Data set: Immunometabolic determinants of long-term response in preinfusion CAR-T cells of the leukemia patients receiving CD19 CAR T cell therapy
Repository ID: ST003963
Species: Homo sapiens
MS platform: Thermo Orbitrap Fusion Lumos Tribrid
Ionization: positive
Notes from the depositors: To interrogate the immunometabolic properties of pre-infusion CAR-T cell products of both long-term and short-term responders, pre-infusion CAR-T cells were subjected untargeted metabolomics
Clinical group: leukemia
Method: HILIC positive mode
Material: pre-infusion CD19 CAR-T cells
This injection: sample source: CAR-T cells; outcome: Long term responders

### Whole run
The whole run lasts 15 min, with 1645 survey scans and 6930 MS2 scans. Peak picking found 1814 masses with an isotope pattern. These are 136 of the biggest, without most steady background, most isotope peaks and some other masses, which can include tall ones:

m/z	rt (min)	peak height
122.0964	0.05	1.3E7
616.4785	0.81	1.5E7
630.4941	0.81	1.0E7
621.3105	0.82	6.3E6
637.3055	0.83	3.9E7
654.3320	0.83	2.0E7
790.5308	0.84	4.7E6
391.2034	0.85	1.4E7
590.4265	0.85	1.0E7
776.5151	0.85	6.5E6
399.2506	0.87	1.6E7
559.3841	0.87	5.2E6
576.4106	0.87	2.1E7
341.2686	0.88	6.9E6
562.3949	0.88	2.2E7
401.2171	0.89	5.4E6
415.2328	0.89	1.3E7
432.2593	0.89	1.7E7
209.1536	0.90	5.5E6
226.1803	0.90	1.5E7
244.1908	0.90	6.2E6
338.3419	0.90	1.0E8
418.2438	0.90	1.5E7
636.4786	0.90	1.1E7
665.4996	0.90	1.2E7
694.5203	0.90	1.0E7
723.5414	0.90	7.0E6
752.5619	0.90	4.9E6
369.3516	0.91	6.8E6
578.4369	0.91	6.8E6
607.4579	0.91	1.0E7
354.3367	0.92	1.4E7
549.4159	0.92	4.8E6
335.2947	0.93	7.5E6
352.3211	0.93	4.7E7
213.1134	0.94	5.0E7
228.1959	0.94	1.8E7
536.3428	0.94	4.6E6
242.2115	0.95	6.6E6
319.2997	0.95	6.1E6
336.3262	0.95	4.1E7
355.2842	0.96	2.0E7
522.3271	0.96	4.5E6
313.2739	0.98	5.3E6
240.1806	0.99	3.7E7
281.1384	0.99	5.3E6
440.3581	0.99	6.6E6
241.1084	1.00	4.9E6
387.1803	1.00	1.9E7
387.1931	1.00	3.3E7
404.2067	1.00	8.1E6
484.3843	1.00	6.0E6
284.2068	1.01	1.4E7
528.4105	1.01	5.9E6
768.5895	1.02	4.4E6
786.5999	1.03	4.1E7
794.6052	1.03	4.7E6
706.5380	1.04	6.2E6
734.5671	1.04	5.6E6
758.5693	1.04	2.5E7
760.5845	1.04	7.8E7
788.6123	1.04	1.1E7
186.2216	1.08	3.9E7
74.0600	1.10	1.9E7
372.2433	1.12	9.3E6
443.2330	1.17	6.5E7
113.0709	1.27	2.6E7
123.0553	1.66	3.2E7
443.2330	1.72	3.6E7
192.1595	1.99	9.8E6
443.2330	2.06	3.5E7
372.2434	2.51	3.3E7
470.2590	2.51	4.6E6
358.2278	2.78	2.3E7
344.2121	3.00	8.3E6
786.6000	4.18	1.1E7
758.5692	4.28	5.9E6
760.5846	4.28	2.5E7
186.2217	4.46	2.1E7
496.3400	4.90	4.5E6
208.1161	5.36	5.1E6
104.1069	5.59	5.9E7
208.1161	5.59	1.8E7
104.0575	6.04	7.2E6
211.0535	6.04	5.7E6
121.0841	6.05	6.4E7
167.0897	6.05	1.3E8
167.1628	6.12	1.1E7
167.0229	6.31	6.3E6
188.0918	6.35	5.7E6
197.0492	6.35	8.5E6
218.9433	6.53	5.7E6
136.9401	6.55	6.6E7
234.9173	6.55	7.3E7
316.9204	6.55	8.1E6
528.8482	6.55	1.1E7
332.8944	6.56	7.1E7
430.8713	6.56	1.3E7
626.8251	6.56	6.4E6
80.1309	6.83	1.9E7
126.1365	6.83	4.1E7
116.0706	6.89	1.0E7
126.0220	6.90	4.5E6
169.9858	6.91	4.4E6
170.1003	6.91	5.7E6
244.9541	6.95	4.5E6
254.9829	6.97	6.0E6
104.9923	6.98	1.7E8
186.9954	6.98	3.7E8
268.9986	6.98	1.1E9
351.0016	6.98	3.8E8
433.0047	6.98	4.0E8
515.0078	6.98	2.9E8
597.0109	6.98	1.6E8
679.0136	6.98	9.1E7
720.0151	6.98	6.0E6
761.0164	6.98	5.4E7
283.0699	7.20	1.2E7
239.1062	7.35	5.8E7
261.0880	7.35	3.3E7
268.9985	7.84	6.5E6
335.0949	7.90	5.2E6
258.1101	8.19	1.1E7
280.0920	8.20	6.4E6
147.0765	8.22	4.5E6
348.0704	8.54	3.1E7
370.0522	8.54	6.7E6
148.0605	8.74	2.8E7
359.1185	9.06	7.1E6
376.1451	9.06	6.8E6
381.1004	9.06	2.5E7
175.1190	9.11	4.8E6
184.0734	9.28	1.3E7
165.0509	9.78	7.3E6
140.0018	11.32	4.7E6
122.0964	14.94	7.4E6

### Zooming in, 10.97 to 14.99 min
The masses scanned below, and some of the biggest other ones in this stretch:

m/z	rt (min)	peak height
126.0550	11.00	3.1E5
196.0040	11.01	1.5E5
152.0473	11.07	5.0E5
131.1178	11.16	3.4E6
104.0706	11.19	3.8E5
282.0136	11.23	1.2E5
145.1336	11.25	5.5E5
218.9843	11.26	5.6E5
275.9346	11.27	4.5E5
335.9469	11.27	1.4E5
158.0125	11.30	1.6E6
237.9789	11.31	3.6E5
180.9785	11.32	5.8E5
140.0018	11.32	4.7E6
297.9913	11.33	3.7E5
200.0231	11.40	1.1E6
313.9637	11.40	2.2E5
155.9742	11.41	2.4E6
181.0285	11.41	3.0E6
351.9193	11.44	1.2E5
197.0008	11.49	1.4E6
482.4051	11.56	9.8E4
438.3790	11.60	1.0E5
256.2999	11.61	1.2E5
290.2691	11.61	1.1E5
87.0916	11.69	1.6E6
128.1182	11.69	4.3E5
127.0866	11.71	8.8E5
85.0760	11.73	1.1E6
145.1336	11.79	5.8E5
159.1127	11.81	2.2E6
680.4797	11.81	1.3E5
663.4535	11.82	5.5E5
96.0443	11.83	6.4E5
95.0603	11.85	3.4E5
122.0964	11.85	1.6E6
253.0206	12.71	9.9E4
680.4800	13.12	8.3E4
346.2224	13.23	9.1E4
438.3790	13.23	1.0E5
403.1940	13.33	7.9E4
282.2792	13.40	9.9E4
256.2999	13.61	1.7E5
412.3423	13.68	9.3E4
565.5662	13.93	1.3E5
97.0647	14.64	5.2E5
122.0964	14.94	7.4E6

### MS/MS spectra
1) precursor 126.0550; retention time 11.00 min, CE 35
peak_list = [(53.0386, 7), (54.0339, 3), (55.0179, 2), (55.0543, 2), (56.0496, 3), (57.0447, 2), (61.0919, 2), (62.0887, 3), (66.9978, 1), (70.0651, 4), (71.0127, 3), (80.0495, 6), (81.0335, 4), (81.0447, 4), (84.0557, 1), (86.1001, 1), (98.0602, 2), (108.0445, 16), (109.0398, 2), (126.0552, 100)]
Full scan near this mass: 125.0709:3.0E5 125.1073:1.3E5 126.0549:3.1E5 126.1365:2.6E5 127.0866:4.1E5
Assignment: Ion C6H8NO2+, likely [M+H]+ of C6H7NO2; structure open.
Structure candidates for C6H7NO2 [M+H]+, most likely first: 2-methyl-4H-1,4-oxazepin-5-one, CC1=CNC(=O)C=CO1, p=0.06; Cc1c[nH]c(=O)cc1O, p=0.04; 4-hydroxy-3-methyl-1H-pyridin-2-one, Cc1c(O)cc[nH]c1=O, p=0.03; none of these, p=0.87
Assigned peaks: 53.0386 C4H5+; 54.0339 C3H4N+; 55.0179 C3H3O+; 55.0543 C4H7+; 56.0496 C3H6N+; 70.0651 C4H8N+; 71.0127 C3H3O2+; 80.0495 C5H6N+; 81.0335 C5H5O+; 98.0602 C5H8NO+; 108.0445 C6H6NO+; 126.0552 C6H8NO2+ precursor

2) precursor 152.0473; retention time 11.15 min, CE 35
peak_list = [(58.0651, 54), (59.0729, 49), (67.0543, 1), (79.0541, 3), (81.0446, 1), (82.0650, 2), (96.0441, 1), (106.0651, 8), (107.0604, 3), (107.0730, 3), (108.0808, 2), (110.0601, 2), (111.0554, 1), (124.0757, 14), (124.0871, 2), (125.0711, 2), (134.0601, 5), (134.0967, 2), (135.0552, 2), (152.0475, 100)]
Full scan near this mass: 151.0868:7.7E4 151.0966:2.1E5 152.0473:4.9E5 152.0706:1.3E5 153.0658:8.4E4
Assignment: Composition C6H11KNO+; not identified further. This ion alone may not settle the call.
Assigned peaks: 58.0651 C3H8N+; 79.0541 C6H7+; 152.0475 C6H11KNO+ precursor

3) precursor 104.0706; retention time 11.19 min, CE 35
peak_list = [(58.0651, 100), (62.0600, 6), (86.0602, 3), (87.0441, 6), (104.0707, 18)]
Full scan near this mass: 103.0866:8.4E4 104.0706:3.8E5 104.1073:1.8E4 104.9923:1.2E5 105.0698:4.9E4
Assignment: Ion C4H10NO2+, likely [M+H]+ of C4H9NO2; structure open.
Structure candidates for C4H9NO2 [M+H]+, most likely first: 3-amino-1-hydroxybutan-2-one, CC(N)C(=O)CO, p=0.18; 2-hydroxybutanamide, CCC(O)C(N)=O, p=0.09; N-Ethylglycine, CCNCC(=O)O, p=0.08; 2-hydroxy-2-methylpropanamide, CC(C)(O)C(N)=O, p=0.04; none of these, p=0.61
Assigned peaks: 58.0651 C3H8N+; 62.0600 C2H8NO+; 87.0441 C4H7O2+; 104.0707 C4H10NO2+ precursor

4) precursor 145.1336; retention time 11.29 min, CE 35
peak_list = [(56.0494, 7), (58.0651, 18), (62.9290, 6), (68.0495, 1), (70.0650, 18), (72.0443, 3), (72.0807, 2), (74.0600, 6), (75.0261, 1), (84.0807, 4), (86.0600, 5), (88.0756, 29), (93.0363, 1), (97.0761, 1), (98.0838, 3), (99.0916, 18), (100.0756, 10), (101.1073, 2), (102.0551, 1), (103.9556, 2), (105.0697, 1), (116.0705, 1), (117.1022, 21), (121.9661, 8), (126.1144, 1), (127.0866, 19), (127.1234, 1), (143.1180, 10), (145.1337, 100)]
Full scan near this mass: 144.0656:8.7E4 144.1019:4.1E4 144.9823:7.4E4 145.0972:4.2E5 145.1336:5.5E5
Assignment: Ion C7H17N2O+, likely [M+H]+ of C7H16N2O; structure open.
Structure candidates for C7H16N2O [M+H]+, most likely first: 2-(4-methylpiperazin-1-yl)ethanol, CN1CCN(CCO)CC1, p=0.50; 2-(1,4-diazepan-1-yl)ethanol, OCCN1CCCNCC1, p=0.09; none of these, p=0.41
Assigned peaks: 56.0494 C3H6N+; 58.0651 C3H8N+; 70.0650 C4H8N+; 72.0443 C3H6NO+; 72.0807 C4H10N+; 74.0600 C3H8NO+; 84.0807 C5H10N+; 86.0600 C4H8NO+; 88.0756 C4H10NO+; 97.0761 C5H9N2+; 99.0916 C5H11N2+; 100.0756 C5H10NO+; 101.1073 C5H13N2+; 117.1022 C5H13N2O+; 145.1337 C7H17N2O+ precursor

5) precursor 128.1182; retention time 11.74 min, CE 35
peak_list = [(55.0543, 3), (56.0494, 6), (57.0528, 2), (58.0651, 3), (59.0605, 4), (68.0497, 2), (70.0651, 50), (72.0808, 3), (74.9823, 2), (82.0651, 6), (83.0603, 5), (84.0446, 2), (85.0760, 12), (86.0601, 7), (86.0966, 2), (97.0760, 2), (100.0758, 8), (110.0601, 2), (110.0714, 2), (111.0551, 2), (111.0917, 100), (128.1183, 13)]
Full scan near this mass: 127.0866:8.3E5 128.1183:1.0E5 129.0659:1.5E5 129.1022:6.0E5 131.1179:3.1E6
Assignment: Ion C6H14N3+, likely [M+H]+ of C6H13N3; structure open.
Structure candidates for C6H13N3 [M+H]+, most likely first: 2-(2-methyl-4,5-dihydroimidazol-1-yl)ethanamine, CC1=NCCN1CCN, p=0.12; (2-methyl-1,4,5,6-tetrahydropyrimidin-6-yl)methanamine, CC1=NCCC(CN)N1, p=0.06; 2,6-dimethyl-1,4,5,6-tetrahydropyrimidin-4-amine, CC1=NC(N)CC(C)N1, p=0.04; none of these, p=0.78
Assigned peaks: 56.0494 C3H6N+; 70.0651 C4H8N+; 82.0651 C5H8N+; 83.0603 C4H7N2+; 85.0760 C4H9N2+; 111.0917 C6H11N2+; 128.1183 C6H14N3+ precursor

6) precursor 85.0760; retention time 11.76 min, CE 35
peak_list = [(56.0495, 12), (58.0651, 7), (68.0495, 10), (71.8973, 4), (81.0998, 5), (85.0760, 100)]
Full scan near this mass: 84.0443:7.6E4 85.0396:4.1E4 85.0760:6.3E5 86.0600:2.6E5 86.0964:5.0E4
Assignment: Composition C4H9N2+; not identified further.
Assigned peaks: 56.0495 C3H6N+; 58.0651 C3H8N+; 68.0495 C4H6N+; 85.0760 C4H9N2+ precursor

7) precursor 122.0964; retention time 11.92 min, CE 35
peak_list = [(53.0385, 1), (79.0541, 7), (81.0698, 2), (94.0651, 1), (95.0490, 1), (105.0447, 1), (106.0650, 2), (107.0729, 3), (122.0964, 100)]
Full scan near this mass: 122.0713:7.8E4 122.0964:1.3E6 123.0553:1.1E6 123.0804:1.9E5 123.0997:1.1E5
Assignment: Ion C8H12N+, likely [M+H]+ of C8H11N; structure open. Likely class: Pyridines and derivatives.
Structure candidates for C8H11N [M+H]+, most likely first: 2,4,6-Trimethylpyridine, Cc1cc(C)nc(C)c1, p=0.41; 2,3,6-trimethylpyridine, Cc1ccc(C)c(C)n1, p=0.06; none of these, p=0.53
Assigned peaks: 53.0385 C4H5+; 79.0541 C6H7+; 81.0698 C6H9+; 94.0651 C6H8N+; 106.0650 C7H8N+; 107.0729 C7H9N+•; 122.0964 C8H12N+ precursor

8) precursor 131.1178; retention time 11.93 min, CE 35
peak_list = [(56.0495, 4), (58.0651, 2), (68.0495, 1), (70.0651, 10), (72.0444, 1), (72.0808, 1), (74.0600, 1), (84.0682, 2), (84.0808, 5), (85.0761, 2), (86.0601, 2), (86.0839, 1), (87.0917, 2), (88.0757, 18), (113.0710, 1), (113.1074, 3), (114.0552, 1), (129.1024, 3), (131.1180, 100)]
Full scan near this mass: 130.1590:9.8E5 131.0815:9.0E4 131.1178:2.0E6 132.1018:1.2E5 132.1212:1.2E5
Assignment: Tentative: 1-Piperazineethanol (C6H14N2O, [M+H]+), OCCN1CCNCC1, or a close isomer.
Assigned peaks: 56.0495 C3H6N+; 58.0651 C3H8N+; 70.0651 C4H8N+; 84.0808 C5H10N+; 88.0757 C4H10NO+; 113.1074 C6H13N2+; 131.1180 C6H15N2O+ precursor

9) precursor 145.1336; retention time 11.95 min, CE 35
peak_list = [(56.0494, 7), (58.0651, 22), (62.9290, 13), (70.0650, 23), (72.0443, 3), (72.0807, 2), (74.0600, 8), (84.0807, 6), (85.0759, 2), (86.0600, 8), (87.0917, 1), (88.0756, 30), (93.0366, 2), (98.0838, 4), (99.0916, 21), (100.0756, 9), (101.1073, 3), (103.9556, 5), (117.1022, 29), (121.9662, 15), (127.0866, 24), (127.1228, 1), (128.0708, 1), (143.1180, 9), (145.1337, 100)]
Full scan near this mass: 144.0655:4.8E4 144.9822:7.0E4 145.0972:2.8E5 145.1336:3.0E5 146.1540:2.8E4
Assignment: Ion C7H17N2O+, likely [M+H]+ of C7H16N2O; structure open.
Structure candidates for C7H16N2O [M+H]+, most likely first: 2-(4-methylpiperazin-1-yl)ethanol, CN1CCN(CCO)CC1, p=0.50; 2-(1,4-diazepan-1-yl)ethanol, OCCN1CCCNCC1, p=0.09; none of these, p=0.41
Assigned peaks: 56.0494 C3H6N+; 58.0651 C3H8N+; 70.0650 C4H8N+; 72.0443 C3H6NO+; 72.0807 C4H10N+; 74.0600 C3H8NO+; 84.0807 C5H10N+; 85.0759 C4H9N2+; 86.0600 C4H8NO+; 87.0917 C4H11N2+; 88.0756 C4H10NO+; 99.0916 C5H11N2+; 100.0756 C5H10NO+; 101.1073 C5H13N2+; 117.1022 C5H13N2O+; 127.1228 C7H15N2+; 145.1337 C7H17N2O+ precursor

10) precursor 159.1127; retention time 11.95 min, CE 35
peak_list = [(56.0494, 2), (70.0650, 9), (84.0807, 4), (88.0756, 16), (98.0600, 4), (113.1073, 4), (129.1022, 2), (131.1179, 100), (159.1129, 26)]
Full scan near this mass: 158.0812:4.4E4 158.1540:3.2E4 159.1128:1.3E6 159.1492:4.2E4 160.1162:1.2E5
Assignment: Composition C7H15N2O2+; not identified further.
Assigned peaks: 70.0650 C4H8N+; 88.0756 C4H10NO+; 113.1073 C6H13N2+; 131.1179 C6H15N2O+; 159.1129 C7H15N2O2+ precursor

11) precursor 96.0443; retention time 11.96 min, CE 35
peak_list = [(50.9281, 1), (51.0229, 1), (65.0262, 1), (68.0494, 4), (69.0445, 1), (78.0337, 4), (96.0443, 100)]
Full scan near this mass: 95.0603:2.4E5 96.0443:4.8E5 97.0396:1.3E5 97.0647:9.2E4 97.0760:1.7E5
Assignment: Composition C5H6NO+; not identified further. Possibly formed in the source.
Assigned peaks: 51.0229 C4H3+; 65.0262 C4H3N+•; 68.0494 C4H6N+; 78.0337 C5H4N+; 96.0443 C5H6NO+ precursor

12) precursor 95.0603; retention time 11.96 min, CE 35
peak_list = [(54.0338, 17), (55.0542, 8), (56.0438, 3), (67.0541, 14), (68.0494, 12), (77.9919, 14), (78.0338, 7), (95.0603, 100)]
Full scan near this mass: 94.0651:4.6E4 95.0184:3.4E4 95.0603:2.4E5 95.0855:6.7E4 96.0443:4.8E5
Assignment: Composition C5H7N2+; not identified further.
Assigned peaks: 54.0338 C3H4N+; 55.0542 C4H7+; 68.0494 C4H6N+; 78.0338 C5H4N+; 95.0603 C5H7N2+ precursor

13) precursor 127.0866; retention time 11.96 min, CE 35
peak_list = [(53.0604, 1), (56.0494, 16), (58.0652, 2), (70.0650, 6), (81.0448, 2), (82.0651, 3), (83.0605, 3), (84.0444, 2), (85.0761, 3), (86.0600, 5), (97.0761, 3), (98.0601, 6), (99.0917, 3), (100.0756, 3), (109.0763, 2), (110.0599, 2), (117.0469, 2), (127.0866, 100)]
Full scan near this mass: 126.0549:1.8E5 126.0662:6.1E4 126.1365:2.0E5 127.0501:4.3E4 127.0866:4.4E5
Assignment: Composition C6H11N2O+; not identified further. Possibly formed in the source.
Assigned peaks: 56.0494 C3H6N+; 58.0652 C3H8N+; 70.0650 C4H8N+; 81.0448 C4H5N2+; 82.0651 C5H8N+; 83.0605 C4H7N2+; 84.0444 C4H6NO+; 85.0761 C4H9N2+; 86.0600 C4H8NO+; 97.0761 C5H9N2+; 98.0601 C5H8NO+; 99.0917 C5H11N2+; 100.0756 C5H10NO+; 109.0763 C6H9N2+; 110.0599 C6H8NO+; 127.0866 C6H11N2O+ precursor

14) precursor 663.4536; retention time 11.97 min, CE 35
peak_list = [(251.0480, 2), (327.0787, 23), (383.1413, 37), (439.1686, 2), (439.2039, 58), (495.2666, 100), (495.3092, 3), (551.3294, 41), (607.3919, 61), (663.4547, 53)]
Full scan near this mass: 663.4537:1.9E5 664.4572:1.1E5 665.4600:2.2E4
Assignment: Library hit: Tris(2,4-di-tert-butylphenyl)phosphate; C42H63O4P; [M+H]+; CC(C)(C)c1ccc(OP(=O)(Oc2ccc(C(C)(C)C)cc2C(C)(C)C)Oc2ccc(C(C)(C)C)cc2C(C)(C)C)c(C(C)(C)C)c1. No standard was run, so an isomer is possible. Class: Organic acids and derivatives > Organic phosphoric acids and derivatives.
Assigned peaks: 383.1413 C22H24O4P+; 439.2039 C26H32O4P+; 495.2666 C30H40O4P+; 551.3294 C34H48O4P+; 607.3919 C38H56O4P+; 663.4547 C42H64O4P+ precursor

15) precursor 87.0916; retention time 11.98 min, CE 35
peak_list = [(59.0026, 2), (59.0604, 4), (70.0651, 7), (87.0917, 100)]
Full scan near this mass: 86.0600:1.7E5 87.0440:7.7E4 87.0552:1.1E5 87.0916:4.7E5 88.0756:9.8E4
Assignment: Composition C4H11N2+; not identified further.
Structure candidates for C4H10N2 [M+H]+, most likely first: 2-methylcyclopropane-1,1-diamine, CC1CC1(N)N, p=0.27; azetidin-1-ylmethanamine, NCN1CCC1, p=0.12; 2-(methylideneamino)propan-1-amine, C=NC(C)CN, p=0.07; none of these, p=0.54
Assigned peaks: 59.0604 C2H7N2+; 70.0651 C4H8N+; 87.0917 C4H11N2+ precursor

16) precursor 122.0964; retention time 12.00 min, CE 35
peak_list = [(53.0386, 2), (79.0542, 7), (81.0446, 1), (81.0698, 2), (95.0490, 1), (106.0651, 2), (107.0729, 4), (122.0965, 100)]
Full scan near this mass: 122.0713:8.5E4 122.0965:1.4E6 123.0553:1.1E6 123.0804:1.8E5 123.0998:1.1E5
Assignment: Ion C8H12N+, likely [M+H]+ of C8H11N; structure open. Likely class: Pyridines and derivatives.
Structure candidates for C8H11N [M+H]+, most likely first: 2,4,6-Trimethylpyridine, Cc1cc(C)nc(C)c1, p=0.41; 2,3,6-trimethylpyridine, Cc1ccc(C)c(C)n1, p=0.06; none of these, p=0.53
Assigned peaks: 53.0386 C4H5+; 79.0542 C6H7+; 81.0698 C6H9+; 106.0651 C7H8N+; 107.0729 C7H9N+•; 122.0965 C8H12N+ precursor

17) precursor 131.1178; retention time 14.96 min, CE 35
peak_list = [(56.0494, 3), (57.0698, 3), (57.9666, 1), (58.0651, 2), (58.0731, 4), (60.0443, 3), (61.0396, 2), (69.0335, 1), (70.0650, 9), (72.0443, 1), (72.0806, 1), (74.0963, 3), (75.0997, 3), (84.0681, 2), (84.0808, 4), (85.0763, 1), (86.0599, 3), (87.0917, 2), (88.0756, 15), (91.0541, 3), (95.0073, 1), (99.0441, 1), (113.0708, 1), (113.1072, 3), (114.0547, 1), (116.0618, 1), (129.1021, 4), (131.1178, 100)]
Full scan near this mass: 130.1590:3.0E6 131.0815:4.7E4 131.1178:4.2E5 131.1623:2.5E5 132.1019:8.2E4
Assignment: Composition C6H15N2O+; not identified further. Likely class: Diazinanes. Possibly formed in the source.
Assigned peaks: 56.0494 C3H6N+; 57.0698 C4H9+; 58.0651 C3H8N+; 60.0443 C2H6NO+; 69.0335 C4H5O+; 70.0650 C4H8N+; 72.0443 C3H6NO+; 72.0806 C4H10N+; 74.0963 C4H12N+; 84.0808 C5H10N+; 85.0763 C4H9N2+; 86.0599 C4H8NO+; 87.0917 C4H11N2+; 88.0756 C4H10NO+; 113.1072 C6H13N2+; 131.1178 C6H15N2O+ precursor

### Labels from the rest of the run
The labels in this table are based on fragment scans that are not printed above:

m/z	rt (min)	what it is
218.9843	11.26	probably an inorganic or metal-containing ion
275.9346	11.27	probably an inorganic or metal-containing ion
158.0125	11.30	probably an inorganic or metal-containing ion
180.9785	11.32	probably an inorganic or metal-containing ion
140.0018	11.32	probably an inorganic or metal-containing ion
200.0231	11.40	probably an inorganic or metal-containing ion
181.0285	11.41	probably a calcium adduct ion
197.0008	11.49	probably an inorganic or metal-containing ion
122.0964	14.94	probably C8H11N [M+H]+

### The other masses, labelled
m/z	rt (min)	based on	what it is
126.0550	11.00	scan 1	probably C6H7NO2 [M+H]+
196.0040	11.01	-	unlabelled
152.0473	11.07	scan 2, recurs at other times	probably C6H11KNO+ (perhaps background, or a peak's tail)
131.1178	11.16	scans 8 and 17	tentatively 1-Piperazineethanol or an isomer, C6H14N2O [M+H]+, usually a lab contaminant
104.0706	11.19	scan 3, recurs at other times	probably C4H9NO2 [M+H]+ (perhaps background, or a peak's tail)
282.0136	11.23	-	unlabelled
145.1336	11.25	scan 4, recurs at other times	probably C7H16N2O [M+H]+ (perhaps background, or a peak's tail)
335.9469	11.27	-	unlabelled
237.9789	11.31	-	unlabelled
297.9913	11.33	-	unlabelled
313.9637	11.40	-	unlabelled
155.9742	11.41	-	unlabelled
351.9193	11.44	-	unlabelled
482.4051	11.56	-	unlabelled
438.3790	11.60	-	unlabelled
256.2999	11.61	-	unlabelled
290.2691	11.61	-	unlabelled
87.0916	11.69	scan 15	C4H11N2+
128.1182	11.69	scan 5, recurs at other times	probably C6H13N3 [M+H]+ (perhaps background, or a peak's tail)
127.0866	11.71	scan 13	C6H11N2O+
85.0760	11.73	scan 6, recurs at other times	C4H9N2+ (perhaps background, or a peak's tail)
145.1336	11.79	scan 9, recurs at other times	probably C7H16N2O [M+H]+ (perhaps background, or a peak's tail)
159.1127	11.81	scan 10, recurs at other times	C7H15N2O2+ (perhaps background, or a peak's tail)
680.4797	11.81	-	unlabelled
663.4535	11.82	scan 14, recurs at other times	putatively Tris(2,4-di-tert-butylphenyl)phosphate, C42H63O4P [M+H]+, usually a lab contaminant (perhaps background, or a peak's tail)
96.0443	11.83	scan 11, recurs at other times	C5H6NO+ (perhaps background, or a peak's tail)
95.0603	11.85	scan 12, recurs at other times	C5H7N2+ (perhaps background, or a peak's tail)
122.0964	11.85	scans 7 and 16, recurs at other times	probably C8H11N [M+H]+ (perhaps background, or a peak's tail)
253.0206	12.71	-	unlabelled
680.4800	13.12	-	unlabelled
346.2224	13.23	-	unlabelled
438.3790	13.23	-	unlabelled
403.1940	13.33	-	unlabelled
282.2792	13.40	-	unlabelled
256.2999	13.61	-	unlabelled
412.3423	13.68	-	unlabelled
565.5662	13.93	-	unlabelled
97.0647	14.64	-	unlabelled